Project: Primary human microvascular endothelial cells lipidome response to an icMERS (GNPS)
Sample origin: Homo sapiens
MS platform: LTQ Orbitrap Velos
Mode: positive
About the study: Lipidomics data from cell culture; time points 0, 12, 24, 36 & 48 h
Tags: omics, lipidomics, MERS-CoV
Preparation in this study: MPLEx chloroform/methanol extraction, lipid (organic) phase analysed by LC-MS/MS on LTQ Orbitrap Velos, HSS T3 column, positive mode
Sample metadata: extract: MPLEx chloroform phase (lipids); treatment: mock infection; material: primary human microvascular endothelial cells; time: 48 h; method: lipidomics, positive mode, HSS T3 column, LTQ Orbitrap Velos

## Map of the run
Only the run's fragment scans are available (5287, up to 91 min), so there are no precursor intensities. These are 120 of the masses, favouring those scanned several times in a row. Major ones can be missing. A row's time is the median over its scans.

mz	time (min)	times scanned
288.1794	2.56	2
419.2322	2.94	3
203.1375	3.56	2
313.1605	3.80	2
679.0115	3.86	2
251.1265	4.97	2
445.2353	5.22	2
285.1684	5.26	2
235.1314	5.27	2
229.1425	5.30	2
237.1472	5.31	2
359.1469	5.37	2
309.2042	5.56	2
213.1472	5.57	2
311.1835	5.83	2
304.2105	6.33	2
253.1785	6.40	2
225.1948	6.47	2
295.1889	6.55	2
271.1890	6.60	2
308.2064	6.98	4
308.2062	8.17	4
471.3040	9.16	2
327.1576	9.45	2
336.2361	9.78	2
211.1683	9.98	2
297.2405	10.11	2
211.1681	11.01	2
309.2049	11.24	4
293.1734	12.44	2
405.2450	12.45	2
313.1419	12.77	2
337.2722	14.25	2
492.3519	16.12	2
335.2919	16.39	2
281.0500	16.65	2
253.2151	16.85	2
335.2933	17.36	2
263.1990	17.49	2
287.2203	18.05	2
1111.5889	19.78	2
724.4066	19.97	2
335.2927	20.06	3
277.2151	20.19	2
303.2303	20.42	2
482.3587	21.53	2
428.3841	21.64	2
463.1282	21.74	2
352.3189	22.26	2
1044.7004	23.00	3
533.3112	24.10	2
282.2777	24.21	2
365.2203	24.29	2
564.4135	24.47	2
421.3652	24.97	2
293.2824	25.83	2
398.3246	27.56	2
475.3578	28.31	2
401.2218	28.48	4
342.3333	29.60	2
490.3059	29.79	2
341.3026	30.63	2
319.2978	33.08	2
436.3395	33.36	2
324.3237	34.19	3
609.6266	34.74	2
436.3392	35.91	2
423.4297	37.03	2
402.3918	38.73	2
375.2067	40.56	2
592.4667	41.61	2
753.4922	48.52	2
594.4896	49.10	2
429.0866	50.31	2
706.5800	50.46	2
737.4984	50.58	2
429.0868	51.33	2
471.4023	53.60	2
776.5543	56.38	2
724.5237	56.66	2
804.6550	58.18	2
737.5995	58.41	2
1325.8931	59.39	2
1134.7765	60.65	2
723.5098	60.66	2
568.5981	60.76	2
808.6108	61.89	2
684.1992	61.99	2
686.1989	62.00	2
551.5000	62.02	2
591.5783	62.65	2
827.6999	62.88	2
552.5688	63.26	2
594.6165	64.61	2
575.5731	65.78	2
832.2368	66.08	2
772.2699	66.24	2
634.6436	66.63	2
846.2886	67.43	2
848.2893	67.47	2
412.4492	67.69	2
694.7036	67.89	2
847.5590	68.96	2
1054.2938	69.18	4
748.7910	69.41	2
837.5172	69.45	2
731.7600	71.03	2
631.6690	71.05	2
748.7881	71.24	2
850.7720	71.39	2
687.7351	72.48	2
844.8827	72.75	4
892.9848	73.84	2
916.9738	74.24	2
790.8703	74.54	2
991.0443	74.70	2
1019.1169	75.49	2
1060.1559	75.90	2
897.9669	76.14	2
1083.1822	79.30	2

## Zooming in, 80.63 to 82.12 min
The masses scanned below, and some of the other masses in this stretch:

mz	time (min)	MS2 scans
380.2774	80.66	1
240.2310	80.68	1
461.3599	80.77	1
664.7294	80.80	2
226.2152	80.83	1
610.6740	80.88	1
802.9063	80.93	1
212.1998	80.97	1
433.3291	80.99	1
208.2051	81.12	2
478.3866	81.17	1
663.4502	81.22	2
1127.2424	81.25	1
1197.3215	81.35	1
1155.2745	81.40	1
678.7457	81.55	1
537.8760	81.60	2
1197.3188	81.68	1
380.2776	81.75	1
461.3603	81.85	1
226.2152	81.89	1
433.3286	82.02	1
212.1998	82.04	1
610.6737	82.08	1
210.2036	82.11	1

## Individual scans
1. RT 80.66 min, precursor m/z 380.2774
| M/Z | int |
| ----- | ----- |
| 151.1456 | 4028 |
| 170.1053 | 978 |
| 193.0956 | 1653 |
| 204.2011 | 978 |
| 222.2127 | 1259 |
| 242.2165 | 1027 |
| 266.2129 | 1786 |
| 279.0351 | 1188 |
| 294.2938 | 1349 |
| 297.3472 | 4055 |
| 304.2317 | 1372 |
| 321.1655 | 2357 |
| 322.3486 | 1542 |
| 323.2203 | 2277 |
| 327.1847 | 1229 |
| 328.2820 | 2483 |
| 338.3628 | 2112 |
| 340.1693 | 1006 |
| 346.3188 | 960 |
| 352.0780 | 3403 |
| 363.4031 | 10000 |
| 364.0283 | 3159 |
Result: Tentative composition C22H38NO4+. Some main peaks are unassigned, so the spectrum may be mixed.

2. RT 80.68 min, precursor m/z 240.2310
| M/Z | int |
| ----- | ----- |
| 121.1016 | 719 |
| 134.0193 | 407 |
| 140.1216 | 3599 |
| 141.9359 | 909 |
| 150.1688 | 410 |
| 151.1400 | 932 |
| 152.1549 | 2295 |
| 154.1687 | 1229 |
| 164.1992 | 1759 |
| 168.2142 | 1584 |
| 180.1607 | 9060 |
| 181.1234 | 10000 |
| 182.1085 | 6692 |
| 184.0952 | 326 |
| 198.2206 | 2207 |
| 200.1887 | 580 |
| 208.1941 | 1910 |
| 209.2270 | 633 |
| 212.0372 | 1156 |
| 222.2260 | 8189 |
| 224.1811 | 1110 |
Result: Tentative composition C15H30NO+.

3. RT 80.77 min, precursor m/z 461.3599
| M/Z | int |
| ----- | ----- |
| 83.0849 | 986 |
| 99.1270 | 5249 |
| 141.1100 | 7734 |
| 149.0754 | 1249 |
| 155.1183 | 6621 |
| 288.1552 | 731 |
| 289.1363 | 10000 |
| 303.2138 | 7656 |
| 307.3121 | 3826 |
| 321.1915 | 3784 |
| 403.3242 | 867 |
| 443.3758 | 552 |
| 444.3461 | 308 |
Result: Tentative composition C29H49O4+. Another ion of the same compound would help confirm this. Some main peaks are unassigned, so the spectrum may be mixed.

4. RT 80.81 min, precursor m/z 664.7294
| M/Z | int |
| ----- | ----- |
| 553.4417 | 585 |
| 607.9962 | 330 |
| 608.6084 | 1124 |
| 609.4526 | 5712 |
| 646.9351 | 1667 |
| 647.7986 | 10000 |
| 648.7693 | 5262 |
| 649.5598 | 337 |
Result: Reads as inorganic or metal-containing ion. Estimated probability 0.65.

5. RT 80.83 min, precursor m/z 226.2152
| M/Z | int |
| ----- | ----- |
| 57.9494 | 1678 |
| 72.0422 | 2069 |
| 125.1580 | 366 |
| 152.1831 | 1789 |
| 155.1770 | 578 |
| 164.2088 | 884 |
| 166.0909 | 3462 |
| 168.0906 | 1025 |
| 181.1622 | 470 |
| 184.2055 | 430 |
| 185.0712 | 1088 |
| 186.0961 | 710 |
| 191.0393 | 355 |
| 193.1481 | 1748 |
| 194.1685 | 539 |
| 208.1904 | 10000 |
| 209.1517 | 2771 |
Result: Tentative composition C14H28NO+. Another ion of the same compound would help confirm this. Some main peaks are unassigned, so the spectrum may be mixed.

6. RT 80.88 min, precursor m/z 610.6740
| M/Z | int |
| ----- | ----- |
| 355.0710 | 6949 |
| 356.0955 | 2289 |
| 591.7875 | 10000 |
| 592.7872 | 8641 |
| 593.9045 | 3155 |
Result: Reads as inorganic or metal-containing ion. Estimated probability 0.65.

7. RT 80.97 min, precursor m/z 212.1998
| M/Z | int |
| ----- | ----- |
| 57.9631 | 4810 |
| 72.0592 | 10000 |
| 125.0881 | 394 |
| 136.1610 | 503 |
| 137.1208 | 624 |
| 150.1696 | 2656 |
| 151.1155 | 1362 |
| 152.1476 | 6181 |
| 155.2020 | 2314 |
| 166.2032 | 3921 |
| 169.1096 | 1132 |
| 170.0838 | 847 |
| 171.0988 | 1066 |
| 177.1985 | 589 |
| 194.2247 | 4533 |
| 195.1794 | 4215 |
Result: Tentative composition C13H26NO+. Some main peaks are unassigned, so the spectrum may be mixed.

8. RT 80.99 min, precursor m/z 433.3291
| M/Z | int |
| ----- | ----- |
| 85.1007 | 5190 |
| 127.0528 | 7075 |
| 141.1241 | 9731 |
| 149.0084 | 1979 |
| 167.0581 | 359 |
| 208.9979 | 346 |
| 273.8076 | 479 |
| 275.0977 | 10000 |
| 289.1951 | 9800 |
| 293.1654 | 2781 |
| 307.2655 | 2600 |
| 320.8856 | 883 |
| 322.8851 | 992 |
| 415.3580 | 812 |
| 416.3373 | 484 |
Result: Tentative composition C27H45O4+. This scan alone may not settle the call. Some main peaks are unassigned, so the spectrum may be mixed.

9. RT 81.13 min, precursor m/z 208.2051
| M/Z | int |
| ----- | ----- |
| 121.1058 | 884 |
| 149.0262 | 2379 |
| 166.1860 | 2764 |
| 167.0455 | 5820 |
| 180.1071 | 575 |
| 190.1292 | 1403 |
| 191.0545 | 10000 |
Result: The ion is C14H26N+. This scan alone may not settle the call. Some main peaks are unassigned, so the spectrum may be mixed.

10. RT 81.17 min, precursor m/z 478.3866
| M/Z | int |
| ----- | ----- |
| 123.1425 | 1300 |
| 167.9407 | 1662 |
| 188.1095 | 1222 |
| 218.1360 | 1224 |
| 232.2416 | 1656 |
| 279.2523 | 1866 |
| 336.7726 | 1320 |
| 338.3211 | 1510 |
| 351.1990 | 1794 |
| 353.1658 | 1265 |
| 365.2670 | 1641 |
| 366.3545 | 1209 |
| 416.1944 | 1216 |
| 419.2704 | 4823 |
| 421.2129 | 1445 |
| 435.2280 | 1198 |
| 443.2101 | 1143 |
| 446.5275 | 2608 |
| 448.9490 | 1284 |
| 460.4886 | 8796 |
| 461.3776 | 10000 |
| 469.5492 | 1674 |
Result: Tentative composition C29H52NO4+. Some main peaks are unassigned, so the spectrum may be mixed.

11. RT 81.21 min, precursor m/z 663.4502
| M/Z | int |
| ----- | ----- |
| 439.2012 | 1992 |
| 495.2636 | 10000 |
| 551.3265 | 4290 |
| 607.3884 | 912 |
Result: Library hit: Tris(2,4-di-tert-butylphenyl)phosphate; C42H63O4P; [M+H]+; CC(C)(C)c1ccc(OP(=O)(Oc2ccc(C(C)(C)C)cc2C(C)(C)C)Oc2ccc(C(C)(C)C)cc2C(C)(C)C)c(C(C)(C)C)c1. No standard was run, so an isomer is possible.
Peaks: 439.2012 C26H32O4P+; 495.2636 C30H40O4P+ (loss of C12H24); 551.3265 C34H48O4P+ (loss of C8H16); 607.3884 C38H56O4P+ (loss of C4H8)

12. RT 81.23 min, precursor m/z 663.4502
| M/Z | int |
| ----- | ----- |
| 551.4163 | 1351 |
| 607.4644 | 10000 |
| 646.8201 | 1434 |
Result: [M+H]+ of C42H63O4P, probably Tris(2,4-di-tert-butylphenyl)phosphate, CC(C)(C)c1ccc(OP(=O)(Oc2ccc(C(C)(C)C)cc2C(C)(C)C)Oc2ccc(C(C)(C)C)cc2C(C)(C)C)c(C(C)(C)C)c1. This scan alone may not settle the call. Estimated probability 0.74.
Ranked candidates for C42H63O4P [M+H]+: Tris(2,4-di-tert-butylphenyl)phosphate, CC(C)(C)c1ccc(OP(=O)(Oc2ccc(C(C)(C)C)cc2C(C)(C)C)Oc2ccc(C(C)(C)C)cc2C(C)(C)C)c(C(C)(C)C)c1 0.74; tris(3,5-ditert-butylphenyl) phosphate, CC(C)(C)c1cc(OP(=O)(Oc2cc(C(C)(C)C)cc(C(C)(C)C)c2)Oc2cc(C(C)(C)C)cc(C(C)(C)C)c2)cc(C(C)(C)C)c1 0.04; other 0.22

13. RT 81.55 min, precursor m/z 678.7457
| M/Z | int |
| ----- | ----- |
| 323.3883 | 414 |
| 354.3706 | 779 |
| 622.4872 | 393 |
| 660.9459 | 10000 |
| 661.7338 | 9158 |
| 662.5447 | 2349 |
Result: Reads as inorganic or metal-containing ion. Estimated probability 0.65.

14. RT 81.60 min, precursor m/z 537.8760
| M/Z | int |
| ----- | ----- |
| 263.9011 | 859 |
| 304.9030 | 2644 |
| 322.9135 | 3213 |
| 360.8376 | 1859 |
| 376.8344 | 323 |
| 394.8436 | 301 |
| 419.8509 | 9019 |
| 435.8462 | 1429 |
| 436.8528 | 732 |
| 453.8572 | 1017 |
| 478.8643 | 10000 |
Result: Reads as inorganic or metal-containing ion. Estimated probability 0.80.

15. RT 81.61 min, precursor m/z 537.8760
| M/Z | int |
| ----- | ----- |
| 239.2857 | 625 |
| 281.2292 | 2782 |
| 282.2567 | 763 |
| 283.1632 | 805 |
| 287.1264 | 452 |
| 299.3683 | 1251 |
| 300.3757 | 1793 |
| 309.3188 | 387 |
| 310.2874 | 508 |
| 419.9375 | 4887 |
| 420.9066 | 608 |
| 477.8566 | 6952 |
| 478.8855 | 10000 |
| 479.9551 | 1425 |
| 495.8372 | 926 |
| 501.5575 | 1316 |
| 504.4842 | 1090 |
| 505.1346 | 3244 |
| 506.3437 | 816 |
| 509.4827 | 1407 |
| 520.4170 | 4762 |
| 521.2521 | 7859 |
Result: Reads as inorganic or metal-containing ion. This scan alone may not settle the call. Estimated probability 0.78.

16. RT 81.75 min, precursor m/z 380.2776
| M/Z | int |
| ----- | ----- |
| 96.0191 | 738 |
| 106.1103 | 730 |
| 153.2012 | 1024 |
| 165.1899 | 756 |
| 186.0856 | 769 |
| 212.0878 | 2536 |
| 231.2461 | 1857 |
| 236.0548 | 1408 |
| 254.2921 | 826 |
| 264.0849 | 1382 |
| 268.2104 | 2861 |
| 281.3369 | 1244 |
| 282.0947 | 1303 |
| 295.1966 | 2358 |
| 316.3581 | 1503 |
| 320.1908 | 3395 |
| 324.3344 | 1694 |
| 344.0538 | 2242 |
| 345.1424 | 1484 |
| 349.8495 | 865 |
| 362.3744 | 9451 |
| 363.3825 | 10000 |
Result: Tentative composition C22H38NO4+.

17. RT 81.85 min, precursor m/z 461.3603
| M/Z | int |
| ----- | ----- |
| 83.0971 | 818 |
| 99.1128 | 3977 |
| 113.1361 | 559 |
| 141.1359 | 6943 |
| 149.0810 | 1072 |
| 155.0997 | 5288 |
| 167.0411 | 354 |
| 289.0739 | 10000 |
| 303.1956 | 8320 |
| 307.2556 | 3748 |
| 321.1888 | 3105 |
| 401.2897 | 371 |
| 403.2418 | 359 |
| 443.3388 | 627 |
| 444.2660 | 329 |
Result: Tentative composition C29H49O4+. Another ion of the same compound would help confirm this. Some main peaks are unassigned, so the spectrum may be mixed.

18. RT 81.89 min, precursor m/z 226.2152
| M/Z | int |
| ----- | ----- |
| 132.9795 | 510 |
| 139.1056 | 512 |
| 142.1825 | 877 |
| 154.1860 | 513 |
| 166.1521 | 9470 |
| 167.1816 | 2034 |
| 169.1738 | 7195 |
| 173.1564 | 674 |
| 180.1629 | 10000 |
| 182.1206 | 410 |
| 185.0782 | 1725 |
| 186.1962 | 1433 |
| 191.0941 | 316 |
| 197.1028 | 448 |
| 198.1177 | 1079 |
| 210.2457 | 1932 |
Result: Tentative composition C14H28NO+. Another ion of the same compound would help confirm this.

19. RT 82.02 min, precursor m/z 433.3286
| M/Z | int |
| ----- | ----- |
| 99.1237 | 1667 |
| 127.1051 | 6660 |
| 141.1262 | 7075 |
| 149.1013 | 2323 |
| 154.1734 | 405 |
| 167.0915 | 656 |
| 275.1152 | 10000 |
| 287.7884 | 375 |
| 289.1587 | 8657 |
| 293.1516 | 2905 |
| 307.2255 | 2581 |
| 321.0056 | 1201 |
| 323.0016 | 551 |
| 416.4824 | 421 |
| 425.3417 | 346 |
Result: Tentative composition C27H45O4+. Some main peaks are unassigned, so the spectrum may be mixed.

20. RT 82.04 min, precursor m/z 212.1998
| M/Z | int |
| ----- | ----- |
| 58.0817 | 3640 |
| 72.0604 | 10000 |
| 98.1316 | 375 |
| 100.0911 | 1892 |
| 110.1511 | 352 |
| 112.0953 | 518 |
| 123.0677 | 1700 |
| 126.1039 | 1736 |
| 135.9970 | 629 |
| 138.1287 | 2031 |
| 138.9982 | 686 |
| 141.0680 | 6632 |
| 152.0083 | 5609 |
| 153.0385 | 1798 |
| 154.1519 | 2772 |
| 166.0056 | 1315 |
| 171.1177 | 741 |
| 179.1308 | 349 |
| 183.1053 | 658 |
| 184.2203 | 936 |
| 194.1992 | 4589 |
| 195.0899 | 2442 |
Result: Tentative composition C13H26NO+. Some main peaks are unassigned, so the spectrum may be mixed.

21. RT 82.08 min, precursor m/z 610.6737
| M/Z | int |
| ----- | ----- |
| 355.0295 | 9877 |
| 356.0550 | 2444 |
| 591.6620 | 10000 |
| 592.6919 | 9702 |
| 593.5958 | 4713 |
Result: Reads as inorganic or metal-containing ion. Estimated probability 0.65.

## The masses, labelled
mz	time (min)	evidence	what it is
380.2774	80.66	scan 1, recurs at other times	tentatively C22H38NO4+ (the spectrum may be mixed) (perhaps background, or a peak's tail)
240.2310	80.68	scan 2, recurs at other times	tentatively C15H30NO+ (perhaps background, or a peak's tail)
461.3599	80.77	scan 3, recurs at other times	tentatively C29H49O4+ (the spectrum may be mixed) (perhaps background, or a peak's tail)
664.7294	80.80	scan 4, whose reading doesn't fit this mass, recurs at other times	no label (perhaps background, or a peak's tail)
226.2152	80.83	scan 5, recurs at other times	tentatively C14H28NO+ (the spectrum may be mixed) (perhaps background, or a peak's tail)
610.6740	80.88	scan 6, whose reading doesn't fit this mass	no label
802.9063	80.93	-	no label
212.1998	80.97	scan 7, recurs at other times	tentatively C13H26NO+ (the spectrum may be mixed) (perhaps background, or a peak's tail)
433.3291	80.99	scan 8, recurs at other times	tentatively C27H45O4+ (the spectrum may be mixed) (perhaps background, or a peak's tail)
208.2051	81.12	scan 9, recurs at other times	probably C14H26N+ (the spectrum may be mixed) (perhaps background, or a peak's tail)
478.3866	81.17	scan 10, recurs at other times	tentatively C29H52NO4+ (the spectrum may be mixed) (perhaps background, or a peak's tail)
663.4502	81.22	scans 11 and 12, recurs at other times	putatively Tris(2,4-di-tert-butylphenyl)phosphate, C42H63O4P [M+H]+, usually a lab contaminant (perhaps background, or a peak's tail)
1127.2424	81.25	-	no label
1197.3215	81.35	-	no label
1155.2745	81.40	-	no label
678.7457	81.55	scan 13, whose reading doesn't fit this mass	no label
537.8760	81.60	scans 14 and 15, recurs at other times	probably an inorganic or metal-containing ion (perhaps background, or a peak's tail)
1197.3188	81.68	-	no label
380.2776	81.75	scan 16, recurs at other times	tentatively C22H38NO4+ (perhaps background, or a peak's tail)
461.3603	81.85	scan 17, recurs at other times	tentatively C29H49O4+ (the spectrum may be mixed) (perhaps background, or a peak's tail)
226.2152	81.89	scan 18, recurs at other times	tentatively C14H28NO+ (perhaps background, or a peak's tail)
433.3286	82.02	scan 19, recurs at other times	tentatively C27H45O4+ (the spectrum may be mixed) (perhaps background, or a peak's tail)
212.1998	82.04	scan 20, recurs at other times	tentatively C13H26NO+ (the spectrum may be mixed) (perhaps background, or a peak's tail)
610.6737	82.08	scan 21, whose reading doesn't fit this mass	no label
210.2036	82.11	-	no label